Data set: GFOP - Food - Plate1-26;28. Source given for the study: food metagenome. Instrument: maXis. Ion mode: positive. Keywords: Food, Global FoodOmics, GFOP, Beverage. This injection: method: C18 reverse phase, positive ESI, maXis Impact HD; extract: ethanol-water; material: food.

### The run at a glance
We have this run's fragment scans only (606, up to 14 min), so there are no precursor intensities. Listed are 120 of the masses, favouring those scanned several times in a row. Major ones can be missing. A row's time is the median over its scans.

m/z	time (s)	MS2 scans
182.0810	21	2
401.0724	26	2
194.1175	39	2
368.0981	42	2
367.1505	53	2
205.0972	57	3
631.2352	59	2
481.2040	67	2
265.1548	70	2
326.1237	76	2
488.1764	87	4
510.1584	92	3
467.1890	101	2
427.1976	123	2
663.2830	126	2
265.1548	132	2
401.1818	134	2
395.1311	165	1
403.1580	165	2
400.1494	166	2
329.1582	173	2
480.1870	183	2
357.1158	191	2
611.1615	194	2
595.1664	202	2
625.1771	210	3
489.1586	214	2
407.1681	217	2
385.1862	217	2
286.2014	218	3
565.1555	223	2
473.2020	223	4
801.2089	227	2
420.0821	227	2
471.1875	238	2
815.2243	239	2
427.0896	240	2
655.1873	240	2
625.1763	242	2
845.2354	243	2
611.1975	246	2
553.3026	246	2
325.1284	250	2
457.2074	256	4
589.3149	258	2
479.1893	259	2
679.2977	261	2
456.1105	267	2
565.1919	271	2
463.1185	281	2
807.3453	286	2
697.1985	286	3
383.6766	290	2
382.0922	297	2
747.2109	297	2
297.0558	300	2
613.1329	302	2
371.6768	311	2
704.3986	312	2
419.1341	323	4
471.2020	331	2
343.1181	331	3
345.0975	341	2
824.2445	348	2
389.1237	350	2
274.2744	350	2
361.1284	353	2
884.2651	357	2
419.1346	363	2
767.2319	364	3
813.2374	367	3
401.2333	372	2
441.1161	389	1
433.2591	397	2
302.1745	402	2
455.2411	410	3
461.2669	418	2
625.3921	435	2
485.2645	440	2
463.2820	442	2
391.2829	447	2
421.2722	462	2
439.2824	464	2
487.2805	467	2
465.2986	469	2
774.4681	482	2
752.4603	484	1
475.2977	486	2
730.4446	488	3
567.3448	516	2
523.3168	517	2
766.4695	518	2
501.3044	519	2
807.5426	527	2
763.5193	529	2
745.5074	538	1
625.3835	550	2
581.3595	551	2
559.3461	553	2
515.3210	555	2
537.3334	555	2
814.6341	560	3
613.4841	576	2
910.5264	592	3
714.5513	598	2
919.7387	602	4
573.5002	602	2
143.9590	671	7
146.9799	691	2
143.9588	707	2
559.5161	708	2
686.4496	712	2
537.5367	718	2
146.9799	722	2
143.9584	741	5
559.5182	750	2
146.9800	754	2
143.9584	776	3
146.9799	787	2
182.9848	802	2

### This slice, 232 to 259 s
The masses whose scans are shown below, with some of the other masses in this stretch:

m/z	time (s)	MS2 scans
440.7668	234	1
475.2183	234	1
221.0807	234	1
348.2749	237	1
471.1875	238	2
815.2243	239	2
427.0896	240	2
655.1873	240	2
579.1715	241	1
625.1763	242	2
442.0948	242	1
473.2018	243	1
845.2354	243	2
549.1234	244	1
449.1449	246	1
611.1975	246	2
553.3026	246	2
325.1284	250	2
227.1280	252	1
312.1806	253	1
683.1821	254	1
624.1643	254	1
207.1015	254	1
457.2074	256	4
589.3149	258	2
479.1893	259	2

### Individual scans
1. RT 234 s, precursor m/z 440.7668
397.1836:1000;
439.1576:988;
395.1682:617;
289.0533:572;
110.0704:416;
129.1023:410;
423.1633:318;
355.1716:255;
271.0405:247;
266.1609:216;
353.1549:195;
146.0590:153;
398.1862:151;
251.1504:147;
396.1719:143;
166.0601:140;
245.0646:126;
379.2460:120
Low-mass fragments fit 129.1023 C6H13N2O+.

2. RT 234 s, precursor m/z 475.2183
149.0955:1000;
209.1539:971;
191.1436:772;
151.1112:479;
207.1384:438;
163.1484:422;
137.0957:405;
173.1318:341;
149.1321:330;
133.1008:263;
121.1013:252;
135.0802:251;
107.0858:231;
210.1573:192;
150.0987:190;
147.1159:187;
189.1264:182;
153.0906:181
Ion formula C22H35O11+; adduct and structure open. Estimated probability 1.00.
Fragment ions:
209.1539: C13H21O2+
207.1384: C13H19O2+
191.1436: C13H19O+
189.1264: C13H17O+
173.1318: C13H17+
163.1484: C12H19+
153.0906: C9H13O2+
151.1112: C10H15O+
149.1321: C11H17+
149.0955: C10H13O+
147.1159: C11H15+
137.0957: C9H13O+
135.0802: C9H11O+
133.1008: C10H13+
121.1013: C9H13+
107.0858: C8H11+

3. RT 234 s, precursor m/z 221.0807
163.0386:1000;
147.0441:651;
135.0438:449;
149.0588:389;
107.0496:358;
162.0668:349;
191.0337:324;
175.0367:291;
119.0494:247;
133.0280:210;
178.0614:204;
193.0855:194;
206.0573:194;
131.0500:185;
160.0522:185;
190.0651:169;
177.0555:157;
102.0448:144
Neutral formula C12H14O5 ([M+H-H2O]+); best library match 3,4,5-Trimethoxycinnamic acid, SMILES COc1cc(C=CC(=O)O)cc(OC)c1OC. Regioisomers cannot be ruled out by MS2.
Fragment ions:
206.0573: C11H10O4+•
193.0855: C11H13O3+ loss of CO
191.0337: C10H7O4+ loss of C2H6
178.0614: C10H10O3+•
163.0386: C9H7O3+ caffeoyl acylium
162.0668: C10H10O2+•
160.0522: C10H8O2+•
149.0588: C9H9O2+ loss of C3H4O2
147.0441: C9H7O2+ coumaroyl acylium
135.0438: C8H7O2+ loss of C4H6O2
133.0280: C8H5O2+ loss of C4H8O2
119.0494: C8H7O+ loss of C4H6O3
107.0496: C7H7O+ loss of C5H6O3

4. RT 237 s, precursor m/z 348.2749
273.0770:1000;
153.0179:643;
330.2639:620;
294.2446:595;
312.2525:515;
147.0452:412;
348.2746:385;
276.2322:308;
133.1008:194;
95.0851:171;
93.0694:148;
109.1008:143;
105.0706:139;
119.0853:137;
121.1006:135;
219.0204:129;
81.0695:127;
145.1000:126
Best ion formula, uncertain: C18H38NO5+.

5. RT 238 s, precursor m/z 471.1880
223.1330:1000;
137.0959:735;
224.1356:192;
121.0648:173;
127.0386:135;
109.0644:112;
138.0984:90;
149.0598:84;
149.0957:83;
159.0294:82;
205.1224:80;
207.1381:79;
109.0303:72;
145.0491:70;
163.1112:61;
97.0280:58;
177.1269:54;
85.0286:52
Best ion formula, uncertain: C22H31O11+. Estimated probability 0.78.
Fragment ions:
223.1330: C13H19O3+
207.1381: C13H19O2+
205.1224: C13H17O2+
177.1269: C12H17O+
163.1112: C11H15O+
159.0294: C6H7O5+
149.0957: C10H13O+
149.0598: C9H9O2+
145.0491: C6H9O4+
137.0959: C9H13O+
127.0386: C6H7O3+
121.0648: C8H9O+
109.0644: C7H9O+
97.0280: C5H5O2+
85.0286: C4H5O2+

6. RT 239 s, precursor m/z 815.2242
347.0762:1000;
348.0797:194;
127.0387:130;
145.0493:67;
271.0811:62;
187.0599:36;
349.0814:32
Ion formula C35H43O22+; adduct and structure open. Estimated probability 0.97.
Fragment ions:
347.0762: C17H15O8+
271.0811: C12H15O7+
145.0493: C6H9O4+
127.0387: C6H7O3+

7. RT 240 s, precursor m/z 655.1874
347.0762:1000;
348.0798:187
Ion formula C29H35O17+; adduct and structure open. Estimated probability 1.00.
Fragment ions:
347.0762: C17H15O8+

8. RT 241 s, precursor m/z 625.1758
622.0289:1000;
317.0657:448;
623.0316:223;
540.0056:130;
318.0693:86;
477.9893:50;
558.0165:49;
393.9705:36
Ion formula C28H33O16+; adduct and structure open. Much of the strong signal is not assigned to this ion.

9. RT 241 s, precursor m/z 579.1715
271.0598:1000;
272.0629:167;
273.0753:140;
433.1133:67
Tentatively Isorhoifolin, CC1OC(OCC2OC(Oc3cc(O)c4c(=O)cc(-c5ccc(O)cc5)oc4c3)C(O)C(O)C2O)C(O)C(O)C1O or a related isomer (C27H30O14, [M+H]+). Estimated probability 0.66.
Fragment ions:
433.1133: C21H21O10+ loss of C6H10O4
273.0753: C15H13O5+
271.0598: C15H11O5+

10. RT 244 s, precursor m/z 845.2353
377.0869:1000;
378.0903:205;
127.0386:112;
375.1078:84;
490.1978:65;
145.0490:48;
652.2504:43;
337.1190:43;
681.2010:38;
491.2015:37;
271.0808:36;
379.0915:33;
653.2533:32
Ion C36H45O23+, likely [M+H]+ of C36H44O23; structure open. Estimated probability 0.94.
Fragment ions:
377.0869: C18H17O9+
375.1078: C19H19O8+
145.0490: C6H9O4+
127.0386: C6H7O3+

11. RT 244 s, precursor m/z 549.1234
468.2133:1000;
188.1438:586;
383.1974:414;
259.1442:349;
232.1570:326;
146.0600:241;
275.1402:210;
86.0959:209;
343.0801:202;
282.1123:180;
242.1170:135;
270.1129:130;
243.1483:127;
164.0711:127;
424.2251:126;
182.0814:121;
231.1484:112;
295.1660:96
Low-mass fragments fit 86.0959 C5H12N+.

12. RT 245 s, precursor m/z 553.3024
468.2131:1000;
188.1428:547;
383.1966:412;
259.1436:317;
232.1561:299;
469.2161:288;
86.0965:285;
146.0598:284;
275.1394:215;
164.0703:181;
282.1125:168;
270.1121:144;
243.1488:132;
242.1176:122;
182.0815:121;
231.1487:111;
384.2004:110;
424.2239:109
Ion formula C30H41N4O6+; adduct and structure open. Estimated probability 0.93.
Fragment ions:
468.2131: C25H30N3O6+ loss of C5H11N
383.1966: C22H27N2O4+ loss of C8H14N2O2
282.1125: C17H16NO3+
275.1394: C15H19N2O3+
270.1121: C16H16NO3+
259.1436: C15H19N2O2+
243.1488: C15H19N2O+
242.1176: C15H16NO2+
232.1561: C14H20N2O+•
231.1487: C14H19N2O+
188.1428: C13H18N+
182.0815: C9H12NO3+
164.0703: C9H10NO2+
146.0598: C9H8NO+
86.0965: C5H12N+

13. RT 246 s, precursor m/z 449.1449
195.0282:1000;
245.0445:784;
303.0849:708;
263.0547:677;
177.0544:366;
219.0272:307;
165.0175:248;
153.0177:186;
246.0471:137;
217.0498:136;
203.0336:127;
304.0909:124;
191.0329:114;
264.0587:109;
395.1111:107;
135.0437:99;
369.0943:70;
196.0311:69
Ion C22H25O10+, likely [M+H]+ of C22H24O10; structure open. Estimated probability 0.99.
Fragment ions:
395.1111: C22H19O7+ loss of 3 H2O
303.0849: C16H15O6+ loss of C6H10O4
263.0547: C13H11O6+ loss of C9H14O4
245.0445: C13H9O5+
217.0498: C12H9O4+
203.0336: C11H7O4+
195.0282: C9H7O5+
191.0329: C10H7O4+
177.0544: C10H9O3+
165.0175: C8H5O4+
153.0177: C7H5O4+
135.0437: C8H7O2+

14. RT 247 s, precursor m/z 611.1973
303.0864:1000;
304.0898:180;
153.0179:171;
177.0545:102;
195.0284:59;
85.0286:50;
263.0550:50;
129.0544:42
Tentatively Hesperidin, COc1ccc(C2CC(=O)c3c(O)cc(OC4OC(COC5OC(C)C(O)C(O)C5O)C(O)C(O)C4O)cc3O2)cc1O or a related isomer (C28H34O15, [M+H]+). Estimated probability 0.52.
Fragment ions:
303.0864: C16H15O6+
263.0550: C13H11O6+
195.0284: C9H7O5+
177.0545: C10H9O3+
153.0179: C7H5O4+
129.0544: C6H9O3+
85.0286: C4H5O2+

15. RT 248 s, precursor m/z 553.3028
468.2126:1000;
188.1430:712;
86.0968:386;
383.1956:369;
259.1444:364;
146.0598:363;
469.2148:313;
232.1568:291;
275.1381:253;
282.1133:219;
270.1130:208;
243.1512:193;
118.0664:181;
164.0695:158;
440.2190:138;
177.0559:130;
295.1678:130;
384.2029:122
Ion formula C30H41N4O6+; adduct and structure open. Estimated probability 0.93.
Fragment ions:
468.2126: C25H30N3O6+ loss of C5H11N
384.2029: C22H28N2O4+•
383.1956: C22H27N2O4+ loss of C8H14N2O2
282.1133: C17H16NO3+
275.1381: C15H19N2O3+
270.1130: C16H16NO3+
259.1444: C15H19N2O2+
232.1568: C14H20N2O+•
188.1430: C13H18N+
146.0598: C9H8NO+
86.0968: C5H12N+

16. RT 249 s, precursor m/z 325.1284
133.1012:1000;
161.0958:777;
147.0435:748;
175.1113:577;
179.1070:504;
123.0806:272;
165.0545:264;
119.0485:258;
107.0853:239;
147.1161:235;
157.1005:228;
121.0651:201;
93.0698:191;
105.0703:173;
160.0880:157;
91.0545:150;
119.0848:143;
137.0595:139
Ion C16H21O7+, likely [M+H]+ of C16H20O7; structure open. Estimated probability 0.89.
Fragment ions:
179.1070: C11H15O2+ loss of C5H6O5
175.1113: C12H15O+ loss of C4H6O6
165.0545: C9H9O3+ loss of C7H12O4
161.0958: C11H13O+ loss of C5H8O6
160.0880: C11H12O+•
157.1005: C12H13+ loss of C4H8O7
147.1161: C11H15+ loss of C5H6O7
147.0435: C9H7O2+ loss of C7H14O5
137.0595: C8H9O2+ loss of C8H12O5
133.1012: C10H13+ loss of C6H8O7
123.0806: C8H11O+
121.0651: C8H9O+
119.0848: C9H11+
119.0485: C8H7O+
107.0853: C8H11+
105.0703: C8H9+
93.0698: C7H9+
91.0545: C7H7+

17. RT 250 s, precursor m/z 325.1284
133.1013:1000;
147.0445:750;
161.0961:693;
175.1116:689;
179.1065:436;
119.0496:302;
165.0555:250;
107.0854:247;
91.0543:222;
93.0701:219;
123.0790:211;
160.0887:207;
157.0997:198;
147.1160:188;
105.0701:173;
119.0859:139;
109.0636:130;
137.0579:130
Ion C16H21O7+, likely [M+H]+ of C16H20O7; structure open. Estimated probability 0.89.
Fragment ions:
179.1065: C11H15O2+ loss of C5H6O5
175.1116: C12H15O+ loss of C4H6O6
161.0961: C11H13O+ loss of C5H8O6
160.0887: C11H12O+•
147.1160: C11H15+ loss of C5H6O7
147.0445: C9H7O2+ loss of C7H14O5
133.1013: C10H13+ loss of C6H8O7
119.0859: C9H11+
119.0496: C8H7O+
107.0854: C8H11+
105.0701: C8H9+
93.0701: C7H9+
91.0543: C7H7+

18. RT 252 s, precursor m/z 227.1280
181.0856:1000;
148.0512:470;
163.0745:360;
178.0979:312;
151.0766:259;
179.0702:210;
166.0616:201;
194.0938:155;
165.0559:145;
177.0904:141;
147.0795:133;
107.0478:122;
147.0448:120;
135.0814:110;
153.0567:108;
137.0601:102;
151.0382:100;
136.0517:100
Ion C12H19O4+, likely [M+H]+ of C12H18O4; structure open. Estimated probability 1.00.
Fragment ions:
194.0938: C11H14O3+•
181.0856: C10H13O3+ loss of C2H6O
179.0702: C10H11O3+
178.0979: C11H14O2+•
177.0904: C11H13O2+
166.0616: C9H10O3+•
163.0745: C10H11O2+
148.0512: C9H8O2+•
147.0795: C10H11O+
147.0448: C9H7O2+
137.0601: C8H9O2+ loss of C4H10O2
136.0517: C8H8O2+•
Candidates for C12H18O4 [M+H]+, with the chance of each:
36% 3-(3,4,5-trimethoxyphenyl)propan-1-ol, COc1cc(CCCO)cc(OC)c1OC
64% none of these

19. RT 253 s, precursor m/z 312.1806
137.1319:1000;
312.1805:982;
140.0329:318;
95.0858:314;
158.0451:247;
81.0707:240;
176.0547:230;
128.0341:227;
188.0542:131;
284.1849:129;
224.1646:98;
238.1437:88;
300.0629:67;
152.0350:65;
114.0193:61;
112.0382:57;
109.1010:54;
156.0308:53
Ion C16H26NO5+, likely [M+H]+ of C16H25NO5; structure open. Estimated probability 0.75.
Fragment ions:
312.1805: precursor
284.1849: C15H26NO4+ loss of CO
238.1437: C13H20NO3+ loss of C3H6O2
224.1646: C13H22NO2+ loss of C3H4O3
188.0542: C7H10NO5+ loss of C9H16
176.0547: C6H10NO5+ loss of C10H16
158.0451: C6H8NO4+ loss of C10H18O
152.0350: C7H6NO3+ loss of C9H20O2
137.1319: C10H17+ loss of C6H9NO5
128.0341: C5H6NO3+ loss of C11H20O2
114.0193: C4H4NO3+ loss of C12H22O2
109.1010: C8H13+
95.0858: C7H11+
81.0707: C6H9+

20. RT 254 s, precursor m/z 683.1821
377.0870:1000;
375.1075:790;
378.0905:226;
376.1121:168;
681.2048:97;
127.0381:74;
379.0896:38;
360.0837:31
Ion C30H35O18+, likely [M+H]+ of C30H34O18; structure open. Estimated probability 0.84.
Fragment ions:
377.0870: C18H17O9+
375.1075: C19H19O8+
127.0381: C6H7O3+

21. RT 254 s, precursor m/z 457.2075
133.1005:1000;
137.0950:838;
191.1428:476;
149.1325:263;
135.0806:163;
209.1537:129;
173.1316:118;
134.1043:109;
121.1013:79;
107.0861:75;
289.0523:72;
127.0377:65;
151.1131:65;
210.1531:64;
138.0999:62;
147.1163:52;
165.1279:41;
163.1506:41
Ion C22H33O10+, likely [M+H]+ of C22H32O10; structure open. Estimated probability 0.96.
Fragment ions:
209.1537: C13H21O2+
191.1428: C13H19O+
173.1316: C13H17+
165.1279: C11H17O+
149.1325: C11H17+
147.1163: C11H15+
137.0950: C9H13O+
135.0806: C9H11O+
133.1005: C10H13+
121.1013: C9H13+
107.0861: C8H11+
Candidates for C22H32O10 [M+H]+, with the chance of each:
19% CC1=CC(=O)CC(C)(C)C1C=CC(C)OC1OC(COC(=O)CC(=O)O)C(O)C(O)C1O (in silico)
81% none of these

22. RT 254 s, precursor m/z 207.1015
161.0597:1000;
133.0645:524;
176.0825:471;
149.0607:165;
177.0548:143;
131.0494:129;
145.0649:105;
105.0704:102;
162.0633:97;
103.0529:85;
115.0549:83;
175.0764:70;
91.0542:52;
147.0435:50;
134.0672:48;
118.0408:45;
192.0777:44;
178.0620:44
Ion formula C12H15O3+; adduct and structure open. Estimated probability 1.00.
Fragment ions:
177.0548: C10H9O3+ loss of C2H6
176.0825: C11H12O2+•
161.0597: C10H9O2+ loss of C2H6O
147.0435: C9H7O2+ loss of C3H8O
145.0649: C10H9O+ loss of C2H6O2
133.0645: C9H9O+ loss of C3H6O2
131.0494: C9H7O+ loss of C3H8O2
115.0549: C9H7+ loss of C3H8O3
105.0704: C8H9+ loss of C4H6O3
91.0542: C7H7+ loss of C5H8O3

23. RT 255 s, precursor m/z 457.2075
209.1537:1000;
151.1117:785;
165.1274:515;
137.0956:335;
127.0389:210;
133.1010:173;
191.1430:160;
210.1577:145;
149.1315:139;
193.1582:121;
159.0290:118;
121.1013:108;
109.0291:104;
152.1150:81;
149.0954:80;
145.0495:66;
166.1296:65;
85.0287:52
Ion formula C22H33O10+; adduct and structure open. Estimated probability 0.99.
Fragment ions:
209.1537: C13H21O2+
193.1582: C13H21O+
191.1430: C13H19O+
165.1274: C11H17O+
159.0290: C6H7O5+
151.1117: C10H15O+
149.1315: C11H17+
149.0954: C10H13O+
145.0495: C6H9O4+
137.0956: C9H13O+
133.1010: C10H13+
127.0389: C6H7O3+
121.1013: C9H13+
109.0291: C6H5O2+
85.0287: C4H5O2+

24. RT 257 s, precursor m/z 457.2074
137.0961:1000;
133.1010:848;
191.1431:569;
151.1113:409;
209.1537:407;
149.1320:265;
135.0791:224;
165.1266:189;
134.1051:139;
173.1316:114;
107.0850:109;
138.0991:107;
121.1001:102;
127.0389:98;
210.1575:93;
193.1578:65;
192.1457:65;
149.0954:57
Ion formula C22H33O10+; adduct and structure open. Estimated probability 1.00.
Fragment ions:
209.1537: C13H21O2+
193.1578: C13H21O+
191.1431: C13H19O+
173.1316: C13H17+
165.1266: C11H17O+
151.1113: C10H15O+
149.1320: C11H17+
149.0954: C10H13O+
137.0961: C9H13O+
133.1010: C10H13+
127.0389: C6H7O3+
121.1001: C9H13+
107.0850: C8H11+

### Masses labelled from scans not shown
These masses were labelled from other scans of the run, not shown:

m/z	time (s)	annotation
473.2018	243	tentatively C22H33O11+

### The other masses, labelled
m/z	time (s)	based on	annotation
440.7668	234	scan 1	not assigned
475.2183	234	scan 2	C22H35O11+
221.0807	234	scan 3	putatively 3,4,5-Trimethoxycinnamic acid, C12H14O5 [M+H-H2O]+
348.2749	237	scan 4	tentatively C18H38NO5+
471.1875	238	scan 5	tentatively C22H31O11+
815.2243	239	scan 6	C35H43O22+
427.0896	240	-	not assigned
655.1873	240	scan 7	C29H35O17+
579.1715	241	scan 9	tentatively Isorhoifolin or an isomer, C27H30O14 [M+H]+
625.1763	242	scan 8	probably C28H33O16+ (the spectrum may be mixed)
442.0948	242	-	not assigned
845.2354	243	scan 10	probably C36H44O23 [M+H]+
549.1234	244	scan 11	not assigned
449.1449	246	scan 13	probably C22H24O10 [M+H]+
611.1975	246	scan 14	tentatively Hesperidin or an isomer, C28H34O15 [M+H]+
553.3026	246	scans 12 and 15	C30H41N4O6+
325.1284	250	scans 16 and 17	probably C16H20O7 [M+H]+
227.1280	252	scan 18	probably C12H18O4 [M+H]+
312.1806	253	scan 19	probably C16H25NO5 [M+H]+
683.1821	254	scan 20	probably C30H34O18 [M+H]+
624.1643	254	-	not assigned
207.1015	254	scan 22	C12H15O3+
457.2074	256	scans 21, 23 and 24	probably C22H32O10 [M+H]+
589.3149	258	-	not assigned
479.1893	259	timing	probably [M+Na]+ of the molecule that gives 457.2074 (C22H32O10)

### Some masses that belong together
- At 256 s, 2 masses probably come from one molecule, C22H32O10: 457.2074 [M+H]+ and 479.1893 [M+Na]+.